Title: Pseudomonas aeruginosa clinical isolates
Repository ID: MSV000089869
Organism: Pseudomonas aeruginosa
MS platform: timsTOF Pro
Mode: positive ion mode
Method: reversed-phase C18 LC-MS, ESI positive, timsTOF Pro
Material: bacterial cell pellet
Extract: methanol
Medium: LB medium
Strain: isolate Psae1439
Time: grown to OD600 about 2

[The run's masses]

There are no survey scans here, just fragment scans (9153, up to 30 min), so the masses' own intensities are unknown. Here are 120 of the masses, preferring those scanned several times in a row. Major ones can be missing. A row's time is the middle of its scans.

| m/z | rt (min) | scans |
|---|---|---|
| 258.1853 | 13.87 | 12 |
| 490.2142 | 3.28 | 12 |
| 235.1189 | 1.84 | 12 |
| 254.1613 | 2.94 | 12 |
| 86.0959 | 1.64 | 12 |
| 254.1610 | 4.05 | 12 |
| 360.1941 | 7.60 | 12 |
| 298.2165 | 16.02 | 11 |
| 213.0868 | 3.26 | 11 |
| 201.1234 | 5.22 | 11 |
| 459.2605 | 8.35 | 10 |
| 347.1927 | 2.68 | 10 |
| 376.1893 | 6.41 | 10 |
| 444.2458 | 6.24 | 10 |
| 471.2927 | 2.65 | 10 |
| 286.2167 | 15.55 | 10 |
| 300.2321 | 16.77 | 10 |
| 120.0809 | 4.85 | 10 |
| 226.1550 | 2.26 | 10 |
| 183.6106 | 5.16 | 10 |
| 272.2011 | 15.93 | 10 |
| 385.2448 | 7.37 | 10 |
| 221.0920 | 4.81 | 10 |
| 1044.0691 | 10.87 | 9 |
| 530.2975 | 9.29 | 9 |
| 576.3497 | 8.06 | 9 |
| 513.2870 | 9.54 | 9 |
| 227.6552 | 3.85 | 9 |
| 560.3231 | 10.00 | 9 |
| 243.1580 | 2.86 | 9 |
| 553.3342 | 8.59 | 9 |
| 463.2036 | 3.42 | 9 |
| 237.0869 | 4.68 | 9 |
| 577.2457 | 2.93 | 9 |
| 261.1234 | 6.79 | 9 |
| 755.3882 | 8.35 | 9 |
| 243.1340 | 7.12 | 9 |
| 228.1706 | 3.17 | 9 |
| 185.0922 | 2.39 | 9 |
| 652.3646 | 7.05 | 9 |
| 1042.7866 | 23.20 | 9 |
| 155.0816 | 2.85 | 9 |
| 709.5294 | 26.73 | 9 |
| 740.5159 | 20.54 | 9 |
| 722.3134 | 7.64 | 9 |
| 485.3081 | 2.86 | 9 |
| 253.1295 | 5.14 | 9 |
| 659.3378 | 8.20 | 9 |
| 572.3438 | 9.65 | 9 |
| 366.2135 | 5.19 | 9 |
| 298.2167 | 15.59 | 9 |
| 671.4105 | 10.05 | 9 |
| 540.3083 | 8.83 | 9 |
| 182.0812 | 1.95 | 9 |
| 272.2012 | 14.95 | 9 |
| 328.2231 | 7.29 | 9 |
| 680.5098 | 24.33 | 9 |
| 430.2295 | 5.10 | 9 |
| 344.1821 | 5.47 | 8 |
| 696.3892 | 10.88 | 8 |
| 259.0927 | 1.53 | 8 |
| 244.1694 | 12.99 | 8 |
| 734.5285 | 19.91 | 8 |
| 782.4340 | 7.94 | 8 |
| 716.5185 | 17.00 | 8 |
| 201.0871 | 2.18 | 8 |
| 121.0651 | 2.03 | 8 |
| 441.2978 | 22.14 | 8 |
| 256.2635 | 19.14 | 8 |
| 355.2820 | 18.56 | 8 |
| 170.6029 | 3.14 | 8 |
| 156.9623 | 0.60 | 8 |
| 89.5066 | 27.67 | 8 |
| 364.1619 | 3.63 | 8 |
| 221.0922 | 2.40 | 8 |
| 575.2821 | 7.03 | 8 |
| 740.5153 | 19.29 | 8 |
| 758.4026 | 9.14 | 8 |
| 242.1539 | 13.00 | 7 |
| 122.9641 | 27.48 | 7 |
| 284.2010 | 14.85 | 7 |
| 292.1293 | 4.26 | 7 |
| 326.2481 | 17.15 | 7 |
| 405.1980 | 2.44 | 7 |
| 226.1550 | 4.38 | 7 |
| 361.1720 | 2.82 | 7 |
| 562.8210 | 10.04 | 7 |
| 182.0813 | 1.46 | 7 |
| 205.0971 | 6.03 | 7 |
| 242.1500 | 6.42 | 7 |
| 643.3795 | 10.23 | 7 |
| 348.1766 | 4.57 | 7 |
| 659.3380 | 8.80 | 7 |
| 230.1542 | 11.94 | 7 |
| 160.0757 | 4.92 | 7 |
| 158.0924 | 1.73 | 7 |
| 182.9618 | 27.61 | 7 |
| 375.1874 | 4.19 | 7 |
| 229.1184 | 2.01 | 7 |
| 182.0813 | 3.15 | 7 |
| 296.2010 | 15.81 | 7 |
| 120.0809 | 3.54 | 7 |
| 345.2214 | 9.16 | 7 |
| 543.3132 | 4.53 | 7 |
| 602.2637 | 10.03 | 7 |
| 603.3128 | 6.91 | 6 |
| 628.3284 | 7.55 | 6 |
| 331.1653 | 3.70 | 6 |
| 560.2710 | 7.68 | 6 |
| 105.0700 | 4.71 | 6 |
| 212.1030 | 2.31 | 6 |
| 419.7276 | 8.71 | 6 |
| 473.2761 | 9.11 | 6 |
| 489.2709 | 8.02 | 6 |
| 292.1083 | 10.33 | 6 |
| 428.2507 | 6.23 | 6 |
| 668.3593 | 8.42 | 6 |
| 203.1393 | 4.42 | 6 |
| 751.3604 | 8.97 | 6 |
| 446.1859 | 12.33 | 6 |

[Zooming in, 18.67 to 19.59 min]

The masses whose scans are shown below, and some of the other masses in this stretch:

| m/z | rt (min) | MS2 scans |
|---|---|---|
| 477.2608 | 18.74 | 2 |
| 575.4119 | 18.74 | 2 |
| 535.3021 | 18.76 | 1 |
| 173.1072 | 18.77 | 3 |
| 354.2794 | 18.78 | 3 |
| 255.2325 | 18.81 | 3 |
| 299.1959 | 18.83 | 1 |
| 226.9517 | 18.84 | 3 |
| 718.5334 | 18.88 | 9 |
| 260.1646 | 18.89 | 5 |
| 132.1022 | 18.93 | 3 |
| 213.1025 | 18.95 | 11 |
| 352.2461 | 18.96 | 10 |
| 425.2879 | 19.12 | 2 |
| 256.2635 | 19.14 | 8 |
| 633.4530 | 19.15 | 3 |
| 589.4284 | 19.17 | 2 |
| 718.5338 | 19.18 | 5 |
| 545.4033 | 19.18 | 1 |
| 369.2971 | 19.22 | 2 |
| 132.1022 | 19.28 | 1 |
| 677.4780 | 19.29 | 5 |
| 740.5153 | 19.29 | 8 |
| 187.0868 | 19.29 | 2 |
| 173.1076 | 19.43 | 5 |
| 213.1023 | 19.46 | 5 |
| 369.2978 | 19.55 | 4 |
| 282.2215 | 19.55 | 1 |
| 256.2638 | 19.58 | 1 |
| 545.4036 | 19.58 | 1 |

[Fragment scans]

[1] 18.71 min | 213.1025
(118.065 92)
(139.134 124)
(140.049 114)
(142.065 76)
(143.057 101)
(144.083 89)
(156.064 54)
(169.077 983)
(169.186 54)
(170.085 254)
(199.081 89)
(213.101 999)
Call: Tentative formulas, best first: C13H13N2O+ 0.95. Top candidate: [M+H]+ of C13H12N2O. Under C13H13N2O+: fragment formulas: 169.077 C11H9N2+, 142.065 C10H8N+, 140.049 C10H6N+, 118.065 C8H8N+. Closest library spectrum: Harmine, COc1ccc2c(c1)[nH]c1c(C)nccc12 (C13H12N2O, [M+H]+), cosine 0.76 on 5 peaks; too weak to name it.

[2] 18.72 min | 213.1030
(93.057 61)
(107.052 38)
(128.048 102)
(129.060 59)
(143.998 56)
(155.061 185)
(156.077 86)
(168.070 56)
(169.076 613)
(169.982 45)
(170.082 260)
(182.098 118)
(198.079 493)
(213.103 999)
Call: Tentatively Harmine, COc1ccc2c(c1)[nH]c1c(C)nccc12 (C13H12N2O, [M+H]+). A better scan would help confirm this.
Peaks: 213.103 C13H13N2O+ (precursor) | 198.079 C12H10N2O+• | 169.076 C11H9N2+ loss of C2H4O | 155.061 C10H7N2+ loss of C3H6O
Ranked candidates for C13H12N2O [M+H]+: 0.61 Harmine, COc1ccc2c(c1)[nH]c1c(C)nccc12 | 0.10 4-Methoxy-1-methyl-9h-pyrido[3,4-b]indole, COc1cnc(C)c2[nH]c3ccccc3c12 | 0.06 6-Methoxyharman, COc1ccc2[nH]c3c(C)nccc3c2c1 | 0.23 something else

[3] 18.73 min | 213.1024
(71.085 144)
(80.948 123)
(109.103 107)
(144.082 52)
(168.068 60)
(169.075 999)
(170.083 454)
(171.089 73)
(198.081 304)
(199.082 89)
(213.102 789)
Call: Composition C13H13N2O+; not identified further. A better scan would help confirm this.

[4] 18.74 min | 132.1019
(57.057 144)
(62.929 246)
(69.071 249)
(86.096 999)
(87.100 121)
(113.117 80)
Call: Likely formula C6H13NO2 ([M+H]+, ion C6H14NO2+).
Peaks: 86.096 C5H12N+ loss of CH2O2 | 69.071 C5H9+ loss of CH5NO2
Ranked candidates for C6H13NO2 [M+H]+: 0.19 Leucine, CC(C)CC(N)C(=O)O | 0.13 Isoleucine, CCC(C)C(N)C(=O)O | 0.68 something else

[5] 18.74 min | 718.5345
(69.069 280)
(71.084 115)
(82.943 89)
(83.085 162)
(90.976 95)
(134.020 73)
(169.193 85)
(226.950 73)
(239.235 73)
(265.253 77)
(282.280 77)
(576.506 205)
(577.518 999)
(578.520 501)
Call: Fragments are those of a phosphatidylethanolamine. Mass fits PE 34:1, C39H76NO8P, as [M+H]+.
Peaks: 577.518 C37H69O4+ loss of C2H8NO4P | 282.280 C18H36NO+ | 265.253 C18H33O+ | 69.069 C5H9+

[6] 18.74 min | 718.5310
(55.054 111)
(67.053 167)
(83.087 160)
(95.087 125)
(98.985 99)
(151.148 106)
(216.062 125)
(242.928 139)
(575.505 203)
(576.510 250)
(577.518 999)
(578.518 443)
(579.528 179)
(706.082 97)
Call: Tentative composition C35H76NO13+. This spectrum alone may not be enough to confirm it.

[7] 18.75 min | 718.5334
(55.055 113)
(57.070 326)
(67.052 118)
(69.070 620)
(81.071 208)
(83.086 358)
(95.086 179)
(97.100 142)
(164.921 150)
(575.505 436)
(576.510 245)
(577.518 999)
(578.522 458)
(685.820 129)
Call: Tentatively the lipid PE 34:2 (C39H74NO8P, [M+H]+). The selected precursor is its M+2 isotope peak.

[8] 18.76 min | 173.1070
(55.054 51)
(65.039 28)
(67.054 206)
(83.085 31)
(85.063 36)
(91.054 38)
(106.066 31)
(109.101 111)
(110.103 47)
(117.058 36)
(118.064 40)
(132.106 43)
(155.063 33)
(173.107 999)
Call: Tentative composition C11H13N2+.
Peaks: 173.107 C11H13N2+ (precursor) | 117.058 C8H7N+• | 106.066 C7H8N+ loss of C4H5N | 91.054 C7H7+ loss of C4H6N2 | 67.054 C5H7+ loss of C6H6N2 | 65.039 C5H5+ loss of C6H8N2 | 55.054 C4H7+ loss of C7H6N2

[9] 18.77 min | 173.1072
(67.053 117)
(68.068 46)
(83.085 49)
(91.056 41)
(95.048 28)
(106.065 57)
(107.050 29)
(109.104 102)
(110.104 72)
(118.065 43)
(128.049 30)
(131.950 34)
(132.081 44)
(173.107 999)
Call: Tentative composition C11H13N2+.

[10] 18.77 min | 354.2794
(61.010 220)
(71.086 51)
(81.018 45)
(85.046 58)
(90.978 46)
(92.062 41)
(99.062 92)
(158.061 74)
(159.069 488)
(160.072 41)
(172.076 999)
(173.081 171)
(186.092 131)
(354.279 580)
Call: Likely formula C24H35NO ([M+H]+, ion C24H36NO+). Class: Quinolines and derivatives.
Peaks: 354.279 C24H36NO+ (precursor) | 186.092 C12H12NO+ loss of C12H24 | 172.076 C11H10NO+ loss of C13H26 | 159.069 C10H9NO+• | 71.086 C5H11+
Ranked candidates for C24H35NO [M+H]+: 0.14 CCCCCCCCC=CCCCCCc1cc(=O)c2ccccc2[nH]1 (in silico) | 0.86 something else

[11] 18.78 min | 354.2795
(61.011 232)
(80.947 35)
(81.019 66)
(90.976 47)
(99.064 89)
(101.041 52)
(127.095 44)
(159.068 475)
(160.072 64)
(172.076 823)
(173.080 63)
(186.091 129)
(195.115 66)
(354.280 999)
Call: Likely formula C24H35NO ([M+H]+, ion C24H36NO+).
Peaks: 354.280 C24H36NO+ (precursor) | 186.091 C12H12NO+ loss of C12H24 | 172.076 C11H10NO+ loss of C13H26 | 159.068 C10H9NO+•
Ranked candidates for C24H35NO [M+H]+: 0.14 CCCCCCCCC=CCCCCCc1cc(=O)c2ccccc2[nH]1 (in silico) | 0.86 something else

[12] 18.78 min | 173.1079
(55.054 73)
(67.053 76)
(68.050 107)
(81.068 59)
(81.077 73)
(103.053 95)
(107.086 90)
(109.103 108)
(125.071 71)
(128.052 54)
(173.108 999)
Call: Composition C11H13N2+; not identified further. A better scan would help confirm this.

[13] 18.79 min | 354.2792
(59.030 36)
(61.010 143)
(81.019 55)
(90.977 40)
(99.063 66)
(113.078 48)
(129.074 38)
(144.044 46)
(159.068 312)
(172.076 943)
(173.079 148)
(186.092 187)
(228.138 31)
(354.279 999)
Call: Likely formula C24H35NO ([M+H]+, ion C24H36NO+). Class: Quinolines and derivatives.
Peaks: 354.279 C24H36NO+ (precursor) | 186.092 C12H12NO+ loss of C12H24 | 172.076 C11H10NO+ loss of C13H26 | 159.068 C10H9NO+• | 144.044 C9H6NO+
Ranked candidates for C24H35NO [M+H]+: 0.14 CCCCCCCCC=CCCCCCc1cc(=O)c2ccccc2[nH]1 (in silico) | 0.86 something else

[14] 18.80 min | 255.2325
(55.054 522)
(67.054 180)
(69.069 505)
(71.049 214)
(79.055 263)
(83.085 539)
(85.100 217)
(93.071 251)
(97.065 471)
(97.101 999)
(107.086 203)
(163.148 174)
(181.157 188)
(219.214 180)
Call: Composition C16H31O2+; not identified further.
Peaks: 107.086 C8H11+ | 97.101 C7H13+ loss of C9H18O2 | 97.065 C6H9O+ loss of C10H22O | 93.071 C7H9+ | 83.085 C6H11+ loss of C10H20O2 | 79.055 C6H7+ | 71.049 C4H7O+ loss of C12H24O | 69.069 C5H9+ loss of C11H22O2 | 67.054 C5H7+ loss of C11H24O2 | 55.054 C4H7+

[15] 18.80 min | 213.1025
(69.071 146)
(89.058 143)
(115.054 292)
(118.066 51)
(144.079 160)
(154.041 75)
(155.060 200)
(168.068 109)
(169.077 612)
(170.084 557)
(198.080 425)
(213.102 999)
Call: [M+H]+, C13H12N2O, COc1ccc2c(c1)[nH]c1c(C)nccc12, Harmine [level 2].
Peaks: 213.102 C13H13N2O+ (precursor) | 170.084 C11H10N2+• | 169.077 C11H9N2+ loss of C2H4O | 168.068 C11H8N2+• | 155.060 C10H7N2+ loss of C3H6O | 118.066 C8H8N+ loss of C5H5NO | 115.054 C9H7+ loss of C4H6N2O

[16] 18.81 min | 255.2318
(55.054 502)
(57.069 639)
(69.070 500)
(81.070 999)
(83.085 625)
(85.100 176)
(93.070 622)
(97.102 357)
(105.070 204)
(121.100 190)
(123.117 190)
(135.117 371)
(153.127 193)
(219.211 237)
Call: Composition C16H31O2+; not identified further.
Peaks: 219.211 C16H27+ loss of 2 H2O | 153.127 C10H17O+ loss of C6H14O | 135.117 C10H15+ | 123.117 C9H15+ loss of C7H16O2 | 105.070 C8H9+ | 97.102 C7H13+ loss of C9H18O2 | 93.070 C7H9+ | 83.085 C6H11+ loss of C10H20O2 | 81.070 C6H9+ loss of C10H22O2 | 69.070 C5H9+ loss of C11H22O2 | 57.069 C4H9+ loss of C12H22O2 | 55.054 C4H7+

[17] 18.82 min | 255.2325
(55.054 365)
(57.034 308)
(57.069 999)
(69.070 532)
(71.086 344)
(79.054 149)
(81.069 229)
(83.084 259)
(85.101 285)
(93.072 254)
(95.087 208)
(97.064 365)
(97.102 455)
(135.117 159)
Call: Composition C16H31O2+; not identified further.
Peaks: 135.117 C10H15+ | 97.102 C7H13+ loss of C9H18O2 | 97.064 C6H9O+ loss of C10H22O | 85.101 C6H13+ loss of C10H18O2 | 79.054 C6H7+ | 71.086 C5H11+ loss of C11H20O2 | 69.070 C5H9+ loss of C11H22O2 | 57.069 C4H9+ loss of C12H22O2 | 57.034 C3H5O+ loss of C13H26O | 55.054 C4H7+

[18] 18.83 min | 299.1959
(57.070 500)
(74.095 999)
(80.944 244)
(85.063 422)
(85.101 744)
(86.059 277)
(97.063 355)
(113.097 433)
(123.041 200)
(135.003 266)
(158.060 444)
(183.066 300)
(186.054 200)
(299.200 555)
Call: Low-mass fragments fit 113.097 C7H13O+, 85.101 C6H13+, 57.070 C4H9+. No confident formula. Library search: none.

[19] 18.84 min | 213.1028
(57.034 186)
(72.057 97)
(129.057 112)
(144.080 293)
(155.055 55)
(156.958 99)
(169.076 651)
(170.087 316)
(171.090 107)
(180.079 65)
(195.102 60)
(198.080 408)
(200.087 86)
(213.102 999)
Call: Likely formula C13H12N2O ([M+H]+, ion C13H13N2O+). A better scan would help confirm this.
Peaks: 213.102 C13H13N2O+ (precursor) | 169.076 C11H9N2+ loss of C2H4O | 144.080 C10H10N+ loss of C3H3NO | 129.057 C9H7N+• | 57.034 C3H5O+ loss of C10H8N2
Ranked candidates for C13H12N2O [M+H]+: 0.31 Harmine, COc1ccc2c(c1)[nH]c1c(C)nccc12 | 0.07 6-Methoxyharman, COc1ccc2[nH]c3c(C)nccc3c2c1 | 0.03 7-methoxy-1-methyl-2H-pyrido[3,4-b]indole, COc1ccc2c3cc[nH]c(C)c-3nc2c1 | 0.59 something else

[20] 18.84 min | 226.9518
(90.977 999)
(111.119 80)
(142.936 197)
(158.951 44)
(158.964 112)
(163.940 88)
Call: Likely salt cluster ion.

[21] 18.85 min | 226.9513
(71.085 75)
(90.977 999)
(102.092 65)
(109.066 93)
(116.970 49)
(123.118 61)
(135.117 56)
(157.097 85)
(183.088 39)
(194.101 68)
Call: No confident formula. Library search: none.

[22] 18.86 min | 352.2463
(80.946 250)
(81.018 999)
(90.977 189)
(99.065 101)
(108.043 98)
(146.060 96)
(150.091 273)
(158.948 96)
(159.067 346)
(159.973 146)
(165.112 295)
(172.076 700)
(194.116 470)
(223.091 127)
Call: Likely formula C18H35NO4 ([M+Na]+, ion C18H35NNaO4+). A better scan would help confirm this.
Peaks: 194.116 C9H17NNaO2+ loss of C9H18O2 | 165.112 C7H17O4+ loss of C11H18NNa | 150.091 C9H12NO+ | 108.043 C4H7NNaO+
Ranked candidates for C18H35NO4 [M+Na]+: 0.14 CCCCCCCCC1OOC(CCCCCCCC(N)=O)O1 (in silico) | 0.86 something else

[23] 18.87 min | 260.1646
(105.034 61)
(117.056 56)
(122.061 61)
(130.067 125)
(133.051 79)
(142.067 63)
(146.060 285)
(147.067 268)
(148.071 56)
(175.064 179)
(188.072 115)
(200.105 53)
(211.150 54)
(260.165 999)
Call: Composition C16H22NO2+; not identified further. A better scan would help confirm this.

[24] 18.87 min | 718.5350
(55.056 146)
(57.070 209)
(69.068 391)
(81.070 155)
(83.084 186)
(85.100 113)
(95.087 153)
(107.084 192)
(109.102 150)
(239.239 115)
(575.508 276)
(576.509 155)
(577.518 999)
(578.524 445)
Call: phosphatidylethanolamine; PE 34:1; C39H76NO8P; [M+H]+.
Peaks: 577.518 C37H69O4+ loss of C2H8NO4P | 576.509 C33H71NO4P+ loss of C6H6O4 | 109.102 C8H13+ | 85.100 C6H13+ | 81.070 C6H9+ | 57.070 C4H9+

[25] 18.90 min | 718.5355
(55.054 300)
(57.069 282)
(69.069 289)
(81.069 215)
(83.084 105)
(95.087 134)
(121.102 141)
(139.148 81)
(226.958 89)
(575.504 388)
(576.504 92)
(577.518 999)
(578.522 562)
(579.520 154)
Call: PE 34:1, C39H76NO8P, [M+H]+; phosphatidylethanolamine by its class-specific fragments.
Peaks: 577.518 C37H69O4+ loss of C2H8NO4P | 575.504 C37H67O4+ | 139.148 C10H19+ | 121.102 C9H13+ | 81.069 C6H9+ | 69.069 C5H9+ | 55.054 C4H7+

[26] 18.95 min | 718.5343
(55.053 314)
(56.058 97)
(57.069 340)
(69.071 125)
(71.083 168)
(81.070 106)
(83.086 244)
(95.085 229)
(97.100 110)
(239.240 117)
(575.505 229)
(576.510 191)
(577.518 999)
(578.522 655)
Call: [M+H]+ of PE 34:1, C39H76NO8P (rule-based lipid annotation).
Peaks: 577.518 C37H69O4+ loss of C2H8NO4P | 576.510 C33H71NO4P+ loss of C6H6O4 | 575.505 C37H67O4+ | 95.085 C7H11+ | 83.086 C6H11+ | 81.070 C6H9+ | 69.071 C5H9+ | 55.053 C4H7+

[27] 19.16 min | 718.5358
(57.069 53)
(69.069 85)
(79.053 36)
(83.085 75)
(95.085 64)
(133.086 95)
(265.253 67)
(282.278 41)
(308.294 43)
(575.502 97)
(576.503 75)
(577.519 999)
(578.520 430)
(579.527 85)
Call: Level 3: PE 34:1 | C39H76NO8P | [M+H]+.
Peaks: 577.519 C37H69O4+ loss of C2H8NO4P | 575.502 C37H67O4+ | 308.294 C20H38NO+ | 282.278 C18H36NO+ | 265.253 C18H33O+ | 95.085 C7H11+ | 83.085 C6H11+ | 69.069 C5H9+ | 57.069 C4H9+

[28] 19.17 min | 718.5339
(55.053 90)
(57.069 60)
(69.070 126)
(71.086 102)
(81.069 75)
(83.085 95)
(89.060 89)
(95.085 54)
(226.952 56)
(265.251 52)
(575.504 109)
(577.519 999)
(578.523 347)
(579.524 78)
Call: Fragments are those of a phosphatidylethanolamine. Mass fits PE 34:1, C39H76NO8P, as [M+H]+.
Peaks: 577.519 C37H69O4+ loss of C2H8NO4P | 575.504 C37H67O4+ | 95.085 C7H11+ | 83.085 C6H11+ | 81.069 C6H9+ | 71.086 C5H11+ | 69.070 C5H9+ | 57.069 C4H9+

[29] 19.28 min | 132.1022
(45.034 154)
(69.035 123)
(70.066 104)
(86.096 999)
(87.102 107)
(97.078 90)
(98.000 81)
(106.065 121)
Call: Likely formula C6H13NO2 ([M+H]+, ion C6H14NO2+).
Peaks: 86.096 C5H12N+ loss of CH2O2 | 70.066 C4H8N+ loss of C2H6O2 | 45.034 C2H5O+ loss of C4H9NO

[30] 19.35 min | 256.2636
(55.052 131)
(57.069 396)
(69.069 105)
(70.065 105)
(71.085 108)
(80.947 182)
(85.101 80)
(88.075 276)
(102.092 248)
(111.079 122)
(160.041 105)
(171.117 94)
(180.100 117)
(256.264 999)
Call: Likely formula C16H33NO ([M+H]+, ion C16H34NO+).
Peaks: 256.264 C16H34NO+ (precursor) | 102.092 C5H12NO+ loss of C11H22 | 88.075 C4H10NO+ loss of C12H24 | 85.101 C6H13+ loss of C10H21NO | 71.085 C5H11+ loss of C11H23NO | 70.065 C4H8N+ loss of C12H26O | 57.069 C4H9+ loss of C12H25NO
Ranked candidates: 0.16 Lauryldiethanolamine, CCCCCCCCCCCCN(CCO)CCO as [M+H-H2O]+ | 0.07 4-Dodecylmorpholine, CCCCCCCCCCCCN1CCOCC1 as [M+H]+ | 0.77 something else

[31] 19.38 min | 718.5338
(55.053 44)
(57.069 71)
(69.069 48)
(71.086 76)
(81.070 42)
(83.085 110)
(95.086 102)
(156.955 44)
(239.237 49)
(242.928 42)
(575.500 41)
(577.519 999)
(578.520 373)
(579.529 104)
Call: PE 34:1, C39H76NO8P, [M+H]+; phosphatidylethanolamine by its class-specific fragments.
Peaks: 577.519 C37H69O4+ loss of C2H8NO4P | 239.237 C16H31O+ | 95.086 C7H11+ | 83.085 C6H11+ | 81.070 C6H9+ | 71.086 C5H11+ | 57.069 C4H9+ | 55.053 C4H7+

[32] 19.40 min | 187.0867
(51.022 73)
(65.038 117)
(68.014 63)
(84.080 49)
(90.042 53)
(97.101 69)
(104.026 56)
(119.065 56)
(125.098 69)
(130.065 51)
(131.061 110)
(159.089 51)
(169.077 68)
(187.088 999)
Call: Likely formula C11H10N2O ([M+H]+, ion C11H11N2O+).
Peaks: 187.088 C11H11N2O+ (precursor) | 169.077 C11H9N2+ loss of H2O | 131.061 C8H7N2+ loss of C3H4O | 130.065 C9H8N+ loss of C2H3NO | 104.026 C7H4O+• | 68.014 C3H2NO+ loss of C8H9N | 65.038 C5H5+ loss of C6H6N2O | 51.022 C4H3+ loss of C7H8N2O
Ranked candidates for C11H10N2O [M+H]+: 0.04 3-methyl-5-oxo-7,8-dihydro-6H-quinoline-2-carbonitrile, Cc1cc2c(nc1C#N)CCCC2=O | 0.04 2-methyl-8-oxo-6,7-dihydro-5H-quinoline-4-carbonitrile, Cc1cc(C#N)c2c(n1)C(=O)CCC2 | 0.04 1,3-dihydro-[1,4]oxazepino[4,3-a]benzimidazole, C1=Cn2c(nc3ccccc32)COC1 | 0.88 something else

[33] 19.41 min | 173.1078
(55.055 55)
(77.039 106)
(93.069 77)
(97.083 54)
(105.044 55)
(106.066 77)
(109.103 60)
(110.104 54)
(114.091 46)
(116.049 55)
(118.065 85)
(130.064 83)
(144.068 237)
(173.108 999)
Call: Composition C11H13N2+; not identified further.
Peaks: 173.108 C11H13N2+ (precursor) | 144.068 C9H8N2+• | 130.064 C9H8N+ loss of C2H5N | 118.065 C8H8N+ loss of C3H5N | 116.049 C8H6N+ loss of C3H7N | 106.066 C7H8N+ loss of C4H5N | 105.044 C6H5N2+ loss of C5H8 | 93.069 C7H9+ loss of C4H4N2 | 77.039 C6H5+ loss of C5H8N2 | 55.055 C4H7+ loss of C7H6N2

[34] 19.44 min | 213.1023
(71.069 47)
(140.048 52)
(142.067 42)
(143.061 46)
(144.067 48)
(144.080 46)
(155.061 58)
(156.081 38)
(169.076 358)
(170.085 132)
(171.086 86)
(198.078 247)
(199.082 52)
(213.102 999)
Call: [M+H]+ of C13H12N2O. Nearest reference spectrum Harmine, COc1ccc2c(c1)[nH]c1c(C)nccc12; the fit is partial, so an isomer is as likely.
Peaks: 213.102 C13H13N2O+ (precursor) | 198.078 C12H10N2O+• | 170.085 C11H10N2+• | 169.076 C11H9N2+ loss of C2H4O | 155.061 C10H7N2+ loss of C3H6O | 144.080 C10H10N+ loss of C3H3NO

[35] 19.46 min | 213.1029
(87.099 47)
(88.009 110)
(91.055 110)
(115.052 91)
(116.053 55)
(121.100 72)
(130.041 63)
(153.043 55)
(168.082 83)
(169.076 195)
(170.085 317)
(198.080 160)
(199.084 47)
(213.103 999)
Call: Likely formula C13H12N2O ([M+H]+, ion C13H13N2O+).
Peaks: 213.103 C13H13N2O+ (precursor) | 198.080 C12H10N2O+• | 170.085 C11H10N2+• | 169.076 C11H9N2+ loss of C2H4O | 168.082 C12H10N+ loss of CH3NO | 130.041 C9H6O+• | 91.055 C7H7+ loss of C6H6N2O
Ranked candidates for C13H12N2O [M+H]+: 0.34 Harmine, COc1ccc2c(c1)[nH]c1c(C)nccc12 | 0.09 6-Methoxyharman, COc1ccc2[nH]c3c(C)nccc3c2c1 | 0.57 something else

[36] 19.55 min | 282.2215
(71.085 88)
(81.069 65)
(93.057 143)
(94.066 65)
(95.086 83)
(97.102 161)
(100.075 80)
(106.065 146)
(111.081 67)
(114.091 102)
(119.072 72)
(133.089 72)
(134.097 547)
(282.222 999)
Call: Likely formula C20H27N ([M+H]+, ion C20H28N+).
Peaks: 282.222 C20H28N+ (precursor) | 134.097 C9H12N+ loss of C11H16 | 133.089 C9H11N+• | 119.072 C8H9N+• | 106.065 C7H8N+ loss of C13H20 | 95.086 C7H11+ loss of C13H17N | 94.066 C6H8N+ loss of C14H20 | 93.057 C6H7N+• | 81.069 C6H9+ | 71.085 C5H11+

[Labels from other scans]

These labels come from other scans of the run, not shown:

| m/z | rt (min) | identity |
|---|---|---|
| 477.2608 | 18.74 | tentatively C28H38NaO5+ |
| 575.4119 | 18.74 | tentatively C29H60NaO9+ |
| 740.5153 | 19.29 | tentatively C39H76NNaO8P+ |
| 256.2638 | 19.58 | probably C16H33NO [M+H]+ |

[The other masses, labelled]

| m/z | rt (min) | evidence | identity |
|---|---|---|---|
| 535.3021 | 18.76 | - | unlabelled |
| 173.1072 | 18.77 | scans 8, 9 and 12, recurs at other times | tentatively C11H13N2+ (perhaps background, or a peak's tail) |
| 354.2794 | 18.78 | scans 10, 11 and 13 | probably C24H35NO [M+H]+ |
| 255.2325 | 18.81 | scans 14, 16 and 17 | C16H31O2+ |
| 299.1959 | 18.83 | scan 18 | unlabelled |
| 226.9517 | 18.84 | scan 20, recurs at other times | probably a salt cluster ion (perhaps background, or a peak's tail) |
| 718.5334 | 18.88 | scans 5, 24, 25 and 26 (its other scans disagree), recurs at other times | PE 34:1, C39H76NO8P [M+H]+ (perhaps background, or a peak's tail) |
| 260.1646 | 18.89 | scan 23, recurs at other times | probably C16H22NO2+ (perhaps background, or a peak's tail) |
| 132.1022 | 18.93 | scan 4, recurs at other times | probably C6H13NO2 [M+H]+ (perhaps background, or a peak's tail) |
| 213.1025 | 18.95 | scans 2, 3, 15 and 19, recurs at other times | putatively Harmine, C13H12N2O [M+H]+ (perhaps background, or a peak's tail) |
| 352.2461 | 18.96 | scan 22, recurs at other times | probably C18H35NO4 [M+Na]+ (perhaps background, or a peak's tail) |
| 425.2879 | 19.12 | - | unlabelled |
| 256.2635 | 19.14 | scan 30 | probably C16H33NO [M+H]+ |
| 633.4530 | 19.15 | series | probably an ethoxylated polymer, one of a series with steps of C2H4O |
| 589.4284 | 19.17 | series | probably an ethoxylated polymer, one of a series with steps of C2H4O |
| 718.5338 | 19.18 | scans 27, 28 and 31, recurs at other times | PE 34:1, C39H76NO8P [M+H]+ (perhaps background, or a peak's tail) |
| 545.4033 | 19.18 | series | probably an ethoxylated polymer, one of a series with steps of C2H4O |
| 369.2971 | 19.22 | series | probably an ethoxylated polymer, one of a series with steps of C2H4O |
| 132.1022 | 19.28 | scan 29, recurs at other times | probably C6H13NO2 [M+H]+ (perhaps background, or a peak's tail) |
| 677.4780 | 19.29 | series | probably an ethoxylated polymer, one of a series with steps of C2H4O |
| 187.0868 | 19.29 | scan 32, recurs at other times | probably C11H10N2O [M+H]+ (perhaps background, or a peak's tail) |
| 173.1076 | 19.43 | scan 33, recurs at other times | C11H13N2+ (perhaps background, or a peak's tail) |
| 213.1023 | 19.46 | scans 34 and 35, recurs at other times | tentatively Harmine or an isomer, C13H12N2O [M+H]+ (perhaps background, or a peak's tail) |
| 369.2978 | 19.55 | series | probably an ethoxylated polymer, one of a series with steps of C2H4O |
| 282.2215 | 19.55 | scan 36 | probably C20H27N [M+H]+ |
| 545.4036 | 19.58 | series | probably an ethoxylated polymer, one of a series with steps of C2H4O |